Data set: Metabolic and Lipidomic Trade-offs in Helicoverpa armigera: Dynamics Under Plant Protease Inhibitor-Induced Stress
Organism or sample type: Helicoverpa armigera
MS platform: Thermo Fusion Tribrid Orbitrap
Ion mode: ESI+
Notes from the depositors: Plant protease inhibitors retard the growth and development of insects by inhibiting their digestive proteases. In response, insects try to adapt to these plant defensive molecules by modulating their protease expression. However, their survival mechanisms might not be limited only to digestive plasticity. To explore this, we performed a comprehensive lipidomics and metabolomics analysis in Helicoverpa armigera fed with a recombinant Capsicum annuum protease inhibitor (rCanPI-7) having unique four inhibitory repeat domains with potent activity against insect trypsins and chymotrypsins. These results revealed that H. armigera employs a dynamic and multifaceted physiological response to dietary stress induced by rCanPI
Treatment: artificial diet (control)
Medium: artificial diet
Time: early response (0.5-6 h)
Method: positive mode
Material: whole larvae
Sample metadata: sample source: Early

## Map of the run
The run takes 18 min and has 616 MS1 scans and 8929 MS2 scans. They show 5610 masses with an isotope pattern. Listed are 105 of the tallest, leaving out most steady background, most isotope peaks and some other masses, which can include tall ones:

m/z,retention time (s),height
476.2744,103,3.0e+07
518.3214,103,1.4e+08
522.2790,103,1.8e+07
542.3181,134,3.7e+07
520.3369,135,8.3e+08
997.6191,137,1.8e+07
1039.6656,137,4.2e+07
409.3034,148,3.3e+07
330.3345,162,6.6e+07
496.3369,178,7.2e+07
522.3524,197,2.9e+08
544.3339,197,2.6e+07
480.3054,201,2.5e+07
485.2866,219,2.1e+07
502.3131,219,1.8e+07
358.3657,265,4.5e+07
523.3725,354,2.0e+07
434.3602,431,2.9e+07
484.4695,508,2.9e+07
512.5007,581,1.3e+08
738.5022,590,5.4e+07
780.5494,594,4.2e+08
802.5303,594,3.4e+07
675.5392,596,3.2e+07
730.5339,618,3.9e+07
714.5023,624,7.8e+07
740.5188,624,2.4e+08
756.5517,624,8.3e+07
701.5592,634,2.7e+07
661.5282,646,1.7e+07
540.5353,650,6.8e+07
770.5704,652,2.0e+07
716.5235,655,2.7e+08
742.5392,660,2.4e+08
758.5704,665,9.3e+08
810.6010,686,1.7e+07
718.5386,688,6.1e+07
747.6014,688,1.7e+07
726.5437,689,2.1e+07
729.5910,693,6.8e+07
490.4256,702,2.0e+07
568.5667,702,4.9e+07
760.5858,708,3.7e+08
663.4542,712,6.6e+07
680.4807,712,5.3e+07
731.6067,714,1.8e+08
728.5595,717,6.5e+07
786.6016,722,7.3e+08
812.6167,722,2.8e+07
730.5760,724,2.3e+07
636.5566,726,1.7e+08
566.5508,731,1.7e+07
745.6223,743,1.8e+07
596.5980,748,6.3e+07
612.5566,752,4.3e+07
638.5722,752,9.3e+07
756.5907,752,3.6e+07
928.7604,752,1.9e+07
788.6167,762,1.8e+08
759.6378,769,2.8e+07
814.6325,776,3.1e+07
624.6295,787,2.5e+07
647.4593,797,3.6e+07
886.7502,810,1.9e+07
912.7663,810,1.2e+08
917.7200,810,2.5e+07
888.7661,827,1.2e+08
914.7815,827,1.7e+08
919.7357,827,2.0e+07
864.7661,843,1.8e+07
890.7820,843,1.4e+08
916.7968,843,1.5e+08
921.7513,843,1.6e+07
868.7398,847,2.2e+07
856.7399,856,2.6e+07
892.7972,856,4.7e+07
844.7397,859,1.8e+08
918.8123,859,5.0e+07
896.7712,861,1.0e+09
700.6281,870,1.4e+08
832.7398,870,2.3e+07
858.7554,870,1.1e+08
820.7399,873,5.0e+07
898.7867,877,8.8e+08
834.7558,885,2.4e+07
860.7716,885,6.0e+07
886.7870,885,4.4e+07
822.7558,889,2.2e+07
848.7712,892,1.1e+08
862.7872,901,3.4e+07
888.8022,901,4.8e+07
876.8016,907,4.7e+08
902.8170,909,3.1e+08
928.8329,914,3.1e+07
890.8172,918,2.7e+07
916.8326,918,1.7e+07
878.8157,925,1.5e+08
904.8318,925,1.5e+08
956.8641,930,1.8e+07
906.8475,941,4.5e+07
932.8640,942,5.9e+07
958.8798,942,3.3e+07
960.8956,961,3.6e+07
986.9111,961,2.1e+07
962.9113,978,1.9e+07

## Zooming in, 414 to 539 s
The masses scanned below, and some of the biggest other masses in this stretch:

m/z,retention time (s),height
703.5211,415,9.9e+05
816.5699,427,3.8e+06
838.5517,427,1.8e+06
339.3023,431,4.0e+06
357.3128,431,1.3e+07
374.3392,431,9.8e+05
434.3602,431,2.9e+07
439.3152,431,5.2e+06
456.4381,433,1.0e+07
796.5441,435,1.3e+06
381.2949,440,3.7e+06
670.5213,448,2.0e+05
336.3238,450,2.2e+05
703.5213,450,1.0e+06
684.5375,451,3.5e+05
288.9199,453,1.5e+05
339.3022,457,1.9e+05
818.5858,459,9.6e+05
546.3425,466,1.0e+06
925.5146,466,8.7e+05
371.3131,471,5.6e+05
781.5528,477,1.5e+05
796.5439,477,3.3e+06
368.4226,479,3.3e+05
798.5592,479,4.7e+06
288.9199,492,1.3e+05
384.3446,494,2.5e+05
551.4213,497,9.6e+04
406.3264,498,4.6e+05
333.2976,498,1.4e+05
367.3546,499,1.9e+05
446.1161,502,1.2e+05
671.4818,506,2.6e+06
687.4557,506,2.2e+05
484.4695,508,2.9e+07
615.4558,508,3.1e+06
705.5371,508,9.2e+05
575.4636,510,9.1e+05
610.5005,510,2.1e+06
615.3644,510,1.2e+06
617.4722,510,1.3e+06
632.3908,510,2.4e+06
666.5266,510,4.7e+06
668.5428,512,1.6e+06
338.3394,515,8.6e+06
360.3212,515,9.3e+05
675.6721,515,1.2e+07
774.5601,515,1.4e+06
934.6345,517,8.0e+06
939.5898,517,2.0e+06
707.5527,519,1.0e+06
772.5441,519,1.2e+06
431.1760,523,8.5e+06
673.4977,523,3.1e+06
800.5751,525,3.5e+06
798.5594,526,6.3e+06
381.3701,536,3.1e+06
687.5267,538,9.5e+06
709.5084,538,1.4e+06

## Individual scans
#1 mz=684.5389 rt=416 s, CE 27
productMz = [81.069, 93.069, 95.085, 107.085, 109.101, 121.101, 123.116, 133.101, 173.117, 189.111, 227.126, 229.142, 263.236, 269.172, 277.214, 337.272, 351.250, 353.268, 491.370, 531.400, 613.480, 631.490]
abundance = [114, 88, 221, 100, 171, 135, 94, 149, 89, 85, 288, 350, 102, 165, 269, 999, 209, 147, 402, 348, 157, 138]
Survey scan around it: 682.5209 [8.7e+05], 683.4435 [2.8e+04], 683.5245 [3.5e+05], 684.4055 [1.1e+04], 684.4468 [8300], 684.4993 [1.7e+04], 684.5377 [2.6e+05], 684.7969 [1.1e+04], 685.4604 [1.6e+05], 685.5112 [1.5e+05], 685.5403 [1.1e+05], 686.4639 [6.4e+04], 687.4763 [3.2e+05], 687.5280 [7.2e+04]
Fragments with one fitting formula: 133.101 C10H13+, 123.116 C9H15+, 121.101 C9H13+, 109.101 C8H13+, 107.085 C8H11+, 95.085 C7H11+, 93.069 C7H9+, 81.069 C6H9+.

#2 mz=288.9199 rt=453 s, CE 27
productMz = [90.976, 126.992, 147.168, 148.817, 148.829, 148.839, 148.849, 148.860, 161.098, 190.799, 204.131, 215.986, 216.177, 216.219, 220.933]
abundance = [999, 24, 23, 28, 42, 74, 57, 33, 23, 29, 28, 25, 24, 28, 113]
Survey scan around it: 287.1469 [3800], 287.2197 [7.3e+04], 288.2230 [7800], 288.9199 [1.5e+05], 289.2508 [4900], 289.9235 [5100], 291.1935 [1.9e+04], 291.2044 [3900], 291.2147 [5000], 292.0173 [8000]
Likely inorganic or metal-containing ion. A better scan would help confirm this.

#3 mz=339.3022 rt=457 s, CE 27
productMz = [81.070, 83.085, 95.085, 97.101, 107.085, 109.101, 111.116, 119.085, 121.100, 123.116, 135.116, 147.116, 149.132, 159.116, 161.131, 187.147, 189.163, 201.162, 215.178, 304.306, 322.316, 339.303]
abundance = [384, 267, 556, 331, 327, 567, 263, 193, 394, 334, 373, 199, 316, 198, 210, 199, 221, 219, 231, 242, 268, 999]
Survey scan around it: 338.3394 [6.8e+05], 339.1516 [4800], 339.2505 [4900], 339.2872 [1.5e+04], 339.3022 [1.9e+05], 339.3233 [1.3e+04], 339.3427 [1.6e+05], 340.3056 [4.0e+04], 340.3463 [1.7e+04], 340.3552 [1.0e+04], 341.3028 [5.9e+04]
Ion formula probably C25H39+. The spectrum may be mixed.
Peak assignments: m/z 339.303 C25H39+ precursor; m/z 215.178 C16H23+; m/z 201.162 C15H21+; m/z 189.163 C14H21+; m/z 187.147 C14H19+; m/z 161.131 C12H17+; m/z 159.116 C12H15+; m/z 149.132 C11H17+; m/z 147.116 C11H15+; m/z 135.116 C10H15+; m/z 123.116 C9H15+; m/z 121.100 C9H13+; m/z 119.085 C9H11+; m/z 111.116 C8H15+; m/z 109.101 C8H13+; m/z 107.085 C8H11+; m/z 97.101 C7H13+; m/z 95.085 C7H11+; m/z 83.085 C6H11+; m/z 81.070 C6H9+
Candidates for C25H42O2 [M+H-2H2O]+, with the chance of each: CC(=CCCC(C)C1CCC2(C)CC3(O)C(C)CCC3C(C)=CCC12)CO: 0.11; CC(=CCCC(C)C1(O)CCC(C)=CCC=C(C)CCC=C(C)CC1)CO: 0.04; something else: 0.85

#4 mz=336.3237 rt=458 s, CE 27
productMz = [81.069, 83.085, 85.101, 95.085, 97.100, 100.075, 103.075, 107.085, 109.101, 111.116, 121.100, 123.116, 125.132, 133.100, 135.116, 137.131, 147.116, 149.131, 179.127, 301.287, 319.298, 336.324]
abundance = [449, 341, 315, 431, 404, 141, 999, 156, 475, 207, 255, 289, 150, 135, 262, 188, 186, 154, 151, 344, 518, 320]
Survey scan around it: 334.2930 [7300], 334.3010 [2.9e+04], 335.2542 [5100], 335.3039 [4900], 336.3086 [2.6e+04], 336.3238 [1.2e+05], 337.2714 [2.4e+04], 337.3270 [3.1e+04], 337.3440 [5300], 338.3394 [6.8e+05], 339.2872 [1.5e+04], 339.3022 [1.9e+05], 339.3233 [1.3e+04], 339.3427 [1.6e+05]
Ion formula C22H42NO+; adduct and structure open.
Peak assignments: m/z 336.324 C22H42NO+ precursor; m/z 319.298 C22H39O+; m/z 301.287 C22H37+; m/z 149.131 C11H17+; m/z 147.116 C11H15+; m/z 137.131 C10H17+; m/z 135.116 C10H15+; m/z 133.100 C10H13+; m/z 125.132 C9H17+; m/z 123.116 C9H15+; m/z 121.100 C9H13+; m/z 111.116 C8H15+; m/z 109.101 C8H13+; m/z 107.085 C8H11+; m/z 100.075 C5H10NO+; m/z 97.100 C7H13+; m/z 95.085 C7H11+; m/z 85.101 C6H13+; m/z 83.085 C6H11+; m/z 81.069 C6H9+

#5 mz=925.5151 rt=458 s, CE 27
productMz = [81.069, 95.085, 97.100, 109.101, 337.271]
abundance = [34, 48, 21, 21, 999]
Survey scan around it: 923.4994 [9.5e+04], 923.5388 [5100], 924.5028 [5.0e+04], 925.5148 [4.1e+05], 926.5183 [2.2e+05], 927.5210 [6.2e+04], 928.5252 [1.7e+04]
[M+H]+ of C45H82O15P2; probably DLCL 36:4, CCCCCC=CC=CCCCCCCCCC(=O)OCC(O)COP(=O)(O)OCC(O)COP(=O)(O)OCC(O)COC(=O)CCCCCCCCC=CC=CCCCCC or a near isomer.
Peak assignments: m/z 337.271 C21H37O3+; m/z 95.085 C7H11+
Candidates for C45H82O15P2 [M+H]+, with the chance of each: DLCL 36:4, CCCCCC=CC=CCCCCCCCCC(=O)OCC(O)COP(=O)(O)OCC(O)COP(=O)(O)OCC(O)COC(=O)CCCCCCCCC=CC=CCCCCC: 0.40; something else: 0.60

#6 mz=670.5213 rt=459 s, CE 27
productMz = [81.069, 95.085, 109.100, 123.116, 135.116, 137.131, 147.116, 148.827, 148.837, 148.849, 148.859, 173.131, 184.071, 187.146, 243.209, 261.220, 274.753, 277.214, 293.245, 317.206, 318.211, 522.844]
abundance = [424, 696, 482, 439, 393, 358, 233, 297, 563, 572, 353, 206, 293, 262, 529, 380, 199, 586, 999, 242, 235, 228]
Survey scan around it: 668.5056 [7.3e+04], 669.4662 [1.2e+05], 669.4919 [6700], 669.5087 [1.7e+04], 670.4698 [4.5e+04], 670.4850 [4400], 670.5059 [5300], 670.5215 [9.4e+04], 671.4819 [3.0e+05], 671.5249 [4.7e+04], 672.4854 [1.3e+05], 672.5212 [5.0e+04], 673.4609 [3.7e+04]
Likely formula C38H68O8 ([M+NH4]+, ion C38H72NO8+). A better scan would help confirm this.
Peak assignments: m/z 293.245 C19H33O2+; m/z 277.214 C18H29O2+; m/z 261.220 C18H29O+; m/z 243.209 C18H27+; m/z 187.146 C14H19+; m/z 173.131 C13H17+; m/z 147.116 C11H15+; m/z 137.131 C10H17+; m/z 135.116 C10H15+; m/z 123.116 C9H15+; m/z 109.100 C8H13+; m/z 95.085 C7H11+; m/z 81.069 C6H9+

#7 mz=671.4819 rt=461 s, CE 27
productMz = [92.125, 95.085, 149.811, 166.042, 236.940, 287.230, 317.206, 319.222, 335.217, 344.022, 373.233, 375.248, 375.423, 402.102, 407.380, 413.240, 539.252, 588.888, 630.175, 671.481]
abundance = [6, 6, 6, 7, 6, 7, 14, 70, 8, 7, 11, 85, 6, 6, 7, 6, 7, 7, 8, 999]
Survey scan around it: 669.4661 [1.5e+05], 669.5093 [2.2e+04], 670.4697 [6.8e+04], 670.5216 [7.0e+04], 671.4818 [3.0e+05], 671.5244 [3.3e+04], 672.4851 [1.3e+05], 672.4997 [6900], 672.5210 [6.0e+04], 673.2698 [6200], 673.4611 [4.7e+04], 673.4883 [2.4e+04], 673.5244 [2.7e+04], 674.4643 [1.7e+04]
Ion formula probably C39H68NaO7+.
Peak assignments: m/z 671.481 C39H68NaO7+ precursor; m/z 407.380 C25H52NaO2+; m/z 335.217 C18H32NaO4+; m/z 319.222 C18H32NaO3+; m/z 317.206 C18H30NaO3+; m/z 95.085 C7H11+

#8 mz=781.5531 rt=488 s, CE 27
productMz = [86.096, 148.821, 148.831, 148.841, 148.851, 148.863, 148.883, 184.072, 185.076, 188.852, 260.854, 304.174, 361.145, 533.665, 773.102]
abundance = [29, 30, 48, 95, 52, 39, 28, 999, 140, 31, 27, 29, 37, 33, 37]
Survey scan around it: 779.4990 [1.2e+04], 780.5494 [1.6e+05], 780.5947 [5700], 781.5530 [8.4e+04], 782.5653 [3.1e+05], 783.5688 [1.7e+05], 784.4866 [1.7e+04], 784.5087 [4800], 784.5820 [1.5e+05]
Likely the lipid PC 36:5 (C44H78NO8P, [M+H]+). The selected precursor is its M+1 isotope peak.

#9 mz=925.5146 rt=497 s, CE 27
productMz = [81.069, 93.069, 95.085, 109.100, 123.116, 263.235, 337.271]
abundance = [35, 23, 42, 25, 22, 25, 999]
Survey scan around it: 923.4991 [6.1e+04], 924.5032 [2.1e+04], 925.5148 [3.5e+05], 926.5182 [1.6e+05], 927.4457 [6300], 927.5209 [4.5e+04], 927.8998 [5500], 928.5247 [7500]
[M+H]+ of C45H82O15P2; probably DLCL 36:4, CCCCCC=CC=CCCCCCCCCC(=O)OCC(O)COP(=O)(O)OCC(O)COP(=O)(O)OCC(O)COC(=O)CCCCCCCCC=CC=CCCCCC or a near isomer. Likely class: Glycerophospholipids.
Peak assignments: m/z 337.271 C21H37O3+; m/z 95.085 C7H11+
Candidates for C45H82O15P2 [M+H]+, with the chance of each: DLCL 36:4, CCCCCC=CC=CCCCCCCCCC(=O)OCC(O)COP(=O)(O)OCC(O)COP(=O)(O)OCC(O)COC(=O)CCCCCCCCC=CC=CCCCCC: 0.40; something else: 0.60

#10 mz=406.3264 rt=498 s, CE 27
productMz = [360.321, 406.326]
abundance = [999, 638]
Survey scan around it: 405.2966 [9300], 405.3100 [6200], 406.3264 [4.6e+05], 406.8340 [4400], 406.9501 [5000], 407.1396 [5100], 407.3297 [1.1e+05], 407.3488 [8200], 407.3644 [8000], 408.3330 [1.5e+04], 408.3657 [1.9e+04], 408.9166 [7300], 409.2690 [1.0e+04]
Ion formula probably C23H45NNaO3+. A better scan would help confirm this.
Peak assignments: m/z 406.326 C23H45NNaO3+ precursor; m/z 360.321 C22H43NNaO+
Candidates for C23H45NO3 [M+Na]+, with the chance of each: Serinolamide A, CCCCCCCCCCCCCC=CCCC(=O)N(C)C(CO)COC: 0.11; 11-(dodecanoylamino)undecanoic acid, CCCCCCCCCCCC(=O)NCCCCCCCCCCC(=O)O: 0.03; something else: 0.86

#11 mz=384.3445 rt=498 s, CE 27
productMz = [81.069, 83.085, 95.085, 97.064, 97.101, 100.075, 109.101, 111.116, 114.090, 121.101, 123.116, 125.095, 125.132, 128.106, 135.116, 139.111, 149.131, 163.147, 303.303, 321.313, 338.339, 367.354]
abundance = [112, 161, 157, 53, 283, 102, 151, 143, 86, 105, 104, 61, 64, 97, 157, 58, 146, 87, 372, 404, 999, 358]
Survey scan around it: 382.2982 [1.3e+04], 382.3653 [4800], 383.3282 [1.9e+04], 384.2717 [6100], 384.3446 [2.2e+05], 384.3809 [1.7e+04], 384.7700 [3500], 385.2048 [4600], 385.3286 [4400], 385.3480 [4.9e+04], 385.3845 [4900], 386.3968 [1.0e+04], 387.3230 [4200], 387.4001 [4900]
Ion formula probably C23H46NO3+.
Peak assignments: m/z 338.339 C22H44NO+; m/z 321.313 C22H41O+; m/z 303.303 C22H39+; m/z 163.147 C12H19+; m/z 149.131 C11H17+; m/z 139.111 C9H15O+; m/z 135.116 C10H15+; m/z 128.106 C7H14NO+; m/z 125.132 C9H17+; m/z 125.095 C8H13O+; m/z 123.116 C9H15+; m/z 121.101 C9H13+; m/z 114.090 C6H12NO+; m/z 111.116 C8H15+; m/z 109.101 C8H13+; m/z 100.075 C5H10NO+; m/z 97.101 C7H13+; m/z 97.064 C6H9O+; m/z 95.085 C7H11+; m/z 83.085 C6H11+; m/z 81.069 C6H9+

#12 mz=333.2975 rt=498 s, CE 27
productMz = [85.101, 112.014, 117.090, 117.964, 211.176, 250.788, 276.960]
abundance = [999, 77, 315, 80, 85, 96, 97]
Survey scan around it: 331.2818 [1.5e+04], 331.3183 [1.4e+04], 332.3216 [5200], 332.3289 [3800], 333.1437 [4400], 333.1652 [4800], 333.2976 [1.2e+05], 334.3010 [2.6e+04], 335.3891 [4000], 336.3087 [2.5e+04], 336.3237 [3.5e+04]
Likely formula C19H40O4 ([M+H]+, ion C19H41O4+). A better scan would help confirm this.
Peak assignments: m/z 117.090 C6H13O2+; m/z 85.101 C6H13+

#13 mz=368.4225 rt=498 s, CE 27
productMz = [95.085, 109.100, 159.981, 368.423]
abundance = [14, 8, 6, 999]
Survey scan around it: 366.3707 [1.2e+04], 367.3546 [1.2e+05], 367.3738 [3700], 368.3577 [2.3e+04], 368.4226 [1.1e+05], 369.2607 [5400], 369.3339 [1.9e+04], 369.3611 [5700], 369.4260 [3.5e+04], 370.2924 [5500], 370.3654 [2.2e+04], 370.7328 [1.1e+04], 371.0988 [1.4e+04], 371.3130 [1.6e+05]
Ion formula probably C25H54N+. A better scan would help confirm this.

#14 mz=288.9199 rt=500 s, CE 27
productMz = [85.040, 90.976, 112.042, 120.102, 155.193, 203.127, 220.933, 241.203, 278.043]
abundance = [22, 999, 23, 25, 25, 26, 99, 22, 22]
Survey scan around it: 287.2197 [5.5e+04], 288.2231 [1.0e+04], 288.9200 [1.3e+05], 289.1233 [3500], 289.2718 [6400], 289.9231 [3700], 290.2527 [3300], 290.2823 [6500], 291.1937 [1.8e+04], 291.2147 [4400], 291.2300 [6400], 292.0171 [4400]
Likely inorganic or metal-containing ion. A better scan would help confirm this.

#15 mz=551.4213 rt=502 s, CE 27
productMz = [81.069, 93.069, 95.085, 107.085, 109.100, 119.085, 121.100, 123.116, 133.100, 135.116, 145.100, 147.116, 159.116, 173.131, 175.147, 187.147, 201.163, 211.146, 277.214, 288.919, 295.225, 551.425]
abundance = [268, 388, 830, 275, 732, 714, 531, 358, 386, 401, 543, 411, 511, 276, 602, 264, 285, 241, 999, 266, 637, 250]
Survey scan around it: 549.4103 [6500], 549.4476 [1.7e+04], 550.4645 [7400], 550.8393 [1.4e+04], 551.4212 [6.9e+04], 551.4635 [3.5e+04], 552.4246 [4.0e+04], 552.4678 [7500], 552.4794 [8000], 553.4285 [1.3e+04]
Ion formula probably C35H55N2O3+.
Peak assignments: m/z 295.225 C18H31O3+; m/z 277.214 C18H29O2+; m/z 211.146 C16H19+; m/z 201.163 C15H21+; m/z 187.147 C14H19+; m/z 175.147 C13H19+; m/z 173.131 C13H17+; m/z 159.116 C12H15+; m/z 147.116 C11H15+; m/z 145.100 C11H13+; m/z 135.116 C10H15+; m/z 133.100 C10H13+; m/z 123.116 C9H15+; m/z 121.100 C9H13+; m/z 119.085 C9H11+; m/z 109.100 C8H13+; m/z 107.085 C8H11+; m/z 95.085 C7H11+; m/z 93.069 C7H9+; m/z 81.069 C6H9+

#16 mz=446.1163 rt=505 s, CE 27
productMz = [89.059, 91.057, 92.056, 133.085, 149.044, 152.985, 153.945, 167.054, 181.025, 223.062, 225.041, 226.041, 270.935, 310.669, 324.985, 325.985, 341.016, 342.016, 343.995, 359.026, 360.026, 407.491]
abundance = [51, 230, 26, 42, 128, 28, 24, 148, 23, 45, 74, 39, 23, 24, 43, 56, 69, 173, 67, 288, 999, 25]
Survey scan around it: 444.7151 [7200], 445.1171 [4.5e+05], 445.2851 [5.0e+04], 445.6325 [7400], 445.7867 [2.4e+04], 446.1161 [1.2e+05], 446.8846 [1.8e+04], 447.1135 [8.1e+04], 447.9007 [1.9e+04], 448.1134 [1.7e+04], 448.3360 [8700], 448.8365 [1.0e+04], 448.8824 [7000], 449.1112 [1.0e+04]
Fragments with one fitting formula: 89.059 C4H9O2+. Ranked ion formulas (unconfirmed): C22H19F3N3O2S+, score 0.42. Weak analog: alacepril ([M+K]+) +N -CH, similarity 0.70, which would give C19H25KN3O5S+.

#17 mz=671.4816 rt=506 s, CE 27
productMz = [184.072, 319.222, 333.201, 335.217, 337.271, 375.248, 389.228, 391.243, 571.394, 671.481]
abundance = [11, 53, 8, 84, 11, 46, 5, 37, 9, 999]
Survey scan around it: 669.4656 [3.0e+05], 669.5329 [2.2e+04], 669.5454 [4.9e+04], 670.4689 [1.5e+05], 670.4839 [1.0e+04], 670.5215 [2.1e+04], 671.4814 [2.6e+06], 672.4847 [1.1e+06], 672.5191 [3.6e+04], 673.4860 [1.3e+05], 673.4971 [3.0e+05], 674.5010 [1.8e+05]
Ion formula probably C39H68NaO7+.
Peak assignments: m/z 671.481 C39H68NaO7+ precursor; m/z 571.394 C33H56NaO6+; m/z 319.222 C18H32NaO3+

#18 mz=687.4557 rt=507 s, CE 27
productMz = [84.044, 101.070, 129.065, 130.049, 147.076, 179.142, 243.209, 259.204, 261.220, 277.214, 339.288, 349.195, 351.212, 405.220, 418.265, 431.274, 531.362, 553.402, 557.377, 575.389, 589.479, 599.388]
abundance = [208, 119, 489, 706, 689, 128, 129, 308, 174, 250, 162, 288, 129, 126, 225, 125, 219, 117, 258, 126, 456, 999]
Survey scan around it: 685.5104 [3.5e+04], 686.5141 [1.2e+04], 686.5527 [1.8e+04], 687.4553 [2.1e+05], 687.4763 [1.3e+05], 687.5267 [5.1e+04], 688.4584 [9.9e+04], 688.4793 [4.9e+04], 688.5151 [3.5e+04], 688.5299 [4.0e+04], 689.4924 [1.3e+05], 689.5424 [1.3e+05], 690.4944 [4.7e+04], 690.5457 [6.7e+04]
This mass peaks at the same time as that of scan 7, and the two masses fit one molecule, C39H68O7, as [M+Na]+ there and [M+K]+ here. So this ion is probably C39H68KO7+.
Peak assignments: m/z 599.388 C38H56KO3+; m/z 589.479 C37H65O5+; m/z 553.402 C34H58KO3+; m/z 405.220 C18H38KO7+; m/z 351.212 C20H31O5+; m/z 339.288 C21H39O3+; m/z 277.214 C18H29O2+; m/z 261.220 C18H29O+; m/z 259.204 C18H27O+; m/z 243.209 C18H27+; m/z 179.142 C12H19O+

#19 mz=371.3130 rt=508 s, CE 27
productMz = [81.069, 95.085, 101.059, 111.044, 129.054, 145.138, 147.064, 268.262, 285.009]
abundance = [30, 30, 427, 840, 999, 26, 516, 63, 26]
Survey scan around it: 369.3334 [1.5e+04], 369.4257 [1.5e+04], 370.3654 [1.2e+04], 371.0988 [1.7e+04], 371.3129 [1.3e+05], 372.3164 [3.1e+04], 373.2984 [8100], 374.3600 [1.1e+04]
Likely Di(2-ethylhexyl) adipate, CCCCC(CC)COC(=O)CCCCC(=O)OCC(CC)CCCC (C22H42O4, [M+H]+). Likely class: Fatty Acyls.
Peak assignments: m/z 147.064 C6H11O4+; m/z 129.054 C6H9O3+; m/z 111.044 C6H7O2+; m/z 101.059 C5H9O2+
Candidates for C22H42O4 [M+H]+, with the chance of each: Di(2-ethylhexyl) adipate, CCCCC(CC)COC(=O)CCCCC(=O)OCC(CC)CCCC: 0.76; Dioctyl adipate, CCCCCCCCOC(=O)CCCCC(=O)OCCCCCCCC: 0.07; something else: 0.17

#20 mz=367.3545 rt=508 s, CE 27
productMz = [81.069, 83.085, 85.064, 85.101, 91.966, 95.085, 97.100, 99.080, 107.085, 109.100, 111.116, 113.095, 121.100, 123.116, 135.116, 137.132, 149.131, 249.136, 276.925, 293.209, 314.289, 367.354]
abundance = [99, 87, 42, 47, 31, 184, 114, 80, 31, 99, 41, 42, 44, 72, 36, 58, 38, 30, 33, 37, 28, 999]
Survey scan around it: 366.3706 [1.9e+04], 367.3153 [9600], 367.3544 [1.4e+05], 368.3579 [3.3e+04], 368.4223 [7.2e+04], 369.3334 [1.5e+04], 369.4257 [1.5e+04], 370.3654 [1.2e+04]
Likely formula C24H46O2 ([M+H]+, ion C24H47O2+).
Peak assignments: m/z 367.354 C24H47O2+ precursor; m/z 149.131 C11H17+; m/z 137.132 C10H17+; m/z 135.116 C10H15+; m/z 123.116 C9H15+; m/z 121.100 C9H13+; m/z 113.095 C7H13O+; m/z 111.116 C8H15+; m/z 109.100 C8H13+; m/z 107.085 C8H11+; m/z 99.080 C6H11O+; m/z 97.100 C7H13+; m/z 95.085 C7H11+; m/z 85.101 C6H13+; m/z 85.064 C5H9O+; m/z 83.085 C6H11+; m/z 81.069 C6H9+

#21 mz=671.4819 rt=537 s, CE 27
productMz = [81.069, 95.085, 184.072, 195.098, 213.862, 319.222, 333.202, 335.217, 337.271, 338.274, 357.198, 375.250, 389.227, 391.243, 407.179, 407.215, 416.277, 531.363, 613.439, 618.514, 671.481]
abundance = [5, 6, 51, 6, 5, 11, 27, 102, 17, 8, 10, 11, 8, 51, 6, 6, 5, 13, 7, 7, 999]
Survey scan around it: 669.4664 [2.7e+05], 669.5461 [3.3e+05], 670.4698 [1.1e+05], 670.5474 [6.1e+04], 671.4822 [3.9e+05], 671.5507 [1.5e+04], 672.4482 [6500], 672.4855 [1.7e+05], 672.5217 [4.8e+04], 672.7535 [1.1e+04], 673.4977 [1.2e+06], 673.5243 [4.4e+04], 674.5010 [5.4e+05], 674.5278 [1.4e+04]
Fragments with one fitting formula: 95.085 C7H11+. Ranked ion formulas (unconfirmed): C34H68N2NaO9+, score 0.13.

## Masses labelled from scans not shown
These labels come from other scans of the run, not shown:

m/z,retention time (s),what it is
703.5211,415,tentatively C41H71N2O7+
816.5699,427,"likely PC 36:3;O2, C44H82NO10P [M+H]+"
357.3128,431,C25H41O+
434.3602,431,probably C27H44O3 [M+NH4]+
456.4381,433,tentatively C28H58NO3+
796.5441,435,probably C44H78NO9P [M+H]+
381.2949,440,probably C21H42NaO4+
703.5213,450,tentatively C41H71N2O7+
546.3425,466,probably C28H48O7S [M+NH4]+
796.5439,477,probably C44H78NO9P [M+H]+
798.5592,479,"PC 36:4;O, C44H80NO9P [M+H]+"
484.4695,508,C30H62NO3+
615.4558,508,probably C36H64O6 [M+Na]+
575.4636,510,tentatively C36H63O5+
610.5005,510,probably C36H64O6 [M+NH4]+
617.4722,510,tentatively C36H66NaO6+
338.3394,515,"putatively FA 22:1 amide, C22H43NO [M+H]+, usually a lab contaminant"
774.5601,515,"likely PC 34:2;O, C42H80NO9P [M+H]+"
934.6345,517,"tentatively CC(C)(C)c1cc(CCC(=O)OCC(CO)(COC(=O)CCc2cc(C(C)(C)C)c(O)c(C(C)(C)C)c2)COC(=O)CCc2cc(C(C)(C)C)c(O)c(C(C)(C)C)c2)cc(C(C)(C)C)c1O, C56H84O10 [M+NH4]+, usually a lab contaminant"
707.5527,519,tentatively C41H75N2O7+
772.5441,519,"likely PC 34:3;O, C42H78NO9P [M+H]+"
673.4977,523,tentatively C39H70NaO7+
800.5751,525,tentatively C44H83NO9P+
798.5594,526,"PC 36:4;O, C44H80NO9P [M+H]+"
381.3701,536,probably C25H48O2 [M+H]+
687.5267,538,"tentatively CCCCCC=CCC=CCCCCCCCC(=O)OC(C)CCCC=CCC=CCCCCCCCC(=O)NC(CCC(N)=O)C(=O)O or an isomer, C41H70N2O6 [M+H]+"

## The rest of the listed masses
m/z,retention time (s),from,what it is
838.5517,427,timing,probably [M+Na]+ of the molecule that gives 816.5699 (likely PC 36:3;O2)
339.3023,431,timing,probably [M+H-H2O]+ of the molecule that gives 357.3128 (C25H40O)
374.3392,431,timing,probably [M+NH4]+ of the molecule that gives 357.3128 (C25H40O)
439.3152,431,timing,probably [M+Na]+ of the molecule that gives 434.3602 (C27H44O3)
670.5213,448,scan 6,probably C38H68O8 [M+NH4]+
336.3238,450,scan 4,C22H42NO+
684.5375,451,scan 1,unlabelled
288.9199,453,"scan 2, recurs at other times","probably an inorganic or metal-containing ion (perhaps background, or a peak's tail)"
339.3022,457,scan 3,tentatively C25H39+ (the spectrum may be mixed)
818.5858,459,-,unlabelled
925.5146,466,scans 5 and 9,"likely DLCL 36:4 or an isomer, C45H82O15P2 [M+H]+"
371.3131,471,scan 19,"likely Di(2-ethylhexyl) adipate, C22H42O4 [M+H]+, usually a lab contaminant"
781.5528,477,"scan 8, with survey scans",probably an isotope peak of 780.5493
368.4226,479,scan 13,tentatively C25H54N+
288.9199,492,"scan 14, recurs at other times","probably an inorganic or metal-containing ion (perhaps background, or a peak's tail)"
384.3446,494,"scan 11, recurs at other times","tentatively C23H46NO3+ (perhaps background, or a peak's tail)"
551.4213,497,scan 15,tentatively C35H55N2O3+
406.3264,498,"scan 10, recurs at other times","tentatively C23H45NNaO3+ (perhaps background, or a peak's tail)"
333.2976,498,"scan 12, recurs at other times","probably C19H40O4 [M+H]+ (perhaps background, or a peak's tail)"
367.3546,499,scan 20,probably C24H46O2 [M+H]+
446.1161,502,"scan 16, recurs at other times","unlabelled (perhaps background, or a peak's tail)"
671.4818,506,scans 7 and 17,"tentatively C39H68NaO7+, which with 666.5266 and 687.4557 fits [M+Na]+ of C39H68O7"
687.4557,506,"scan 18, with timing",probably [M+K]+ of the molecule that gives 671.4818 (tentatively C39H68O7)
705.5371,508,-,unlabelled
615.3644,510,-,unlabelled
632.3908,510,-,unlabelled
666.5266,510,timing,probably [M+NH4]+ of the molecule that gives 671.4818 (tentatively C39H68O7)
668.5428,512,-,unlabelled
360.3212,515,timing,"probably [M+Na]+ of the molecule that gives 338.3394 (putatively FA 22:1 amide), usually a lab contaminant"
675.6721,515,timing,"probably [2M+H]+ of the molecule that gives 338.3394 (putatively FA 22:1 amide), usually a lab contaminant"
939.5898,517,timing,"probably [M+Na]+ of the molecule that gives 934.6345 (C56H84O10), usually a lab contaminant"
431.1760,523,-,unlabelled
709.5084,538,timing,probably [M+Na]+ of the molecule that gives 687.5267 (C41H70N2O6)

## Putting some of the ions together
- At 427 s, 2 masses probably come from one molecule, likely PC 36:3;O2 (C44H82NO10P): 816.5699 [M+H]+ and 838.5517 [M+Na]+.
- At 431 s, 2 masses probably come from one molecule, C27H44O3: 434.3602 [M+NH4]+ and 439.3152 [M+Na]+.
- At 431 s, 3 masses probably come from one molecule, C25H40O: 357.3128 [M+H]+, 374.3392 [M+NH4]+ and 339.3023 [M+H-H2O]+.
- At 506 s, 3 masses probably come from one molecule, C39H68O7: 671.4818 [M+Na]+, 666.5266 [M+NH4]+ and 687.4557 [M+K]+.
- At 515 s, 3 masses probably come from one molecule, putatively FA 22:1 amide (C22H43NO), usually a lab contaminant: 338.3394 [M+H]+, 360.3212 [M+Na]+ and 675.6721 [2M+H]+.
- At 517 s, 2 masses probably come from one molecule, tentatively CC(C)(C)c1cc(CCC(=O)OCC(CO)(COC(=O)CCc2cc(C(C)(C)C)c(O)c(C(C)(C)C)c2)COC(=O)CCc2cc(C(C)(C)C)c(O)c(C(C)(C)C)c2)cc(C(C)(C)C)c1O (C56H84O10), usually a lab contaminant: 934.6345 [M+NH4]+ and 939.5898 [M+Na]+.
- At 538 s, 2 masses probably come from one molecule, tentatively CCCCCC=CCC=CCCCCCCCC(=O)OC(C)CCCC=CCC=CCCCCCCCC(=O)NC(CCC(N)=O)C(=O)O or an isomer (C41H70N2O6): 687.5267 [M+H]+ and 709.5084 [M+Na]+.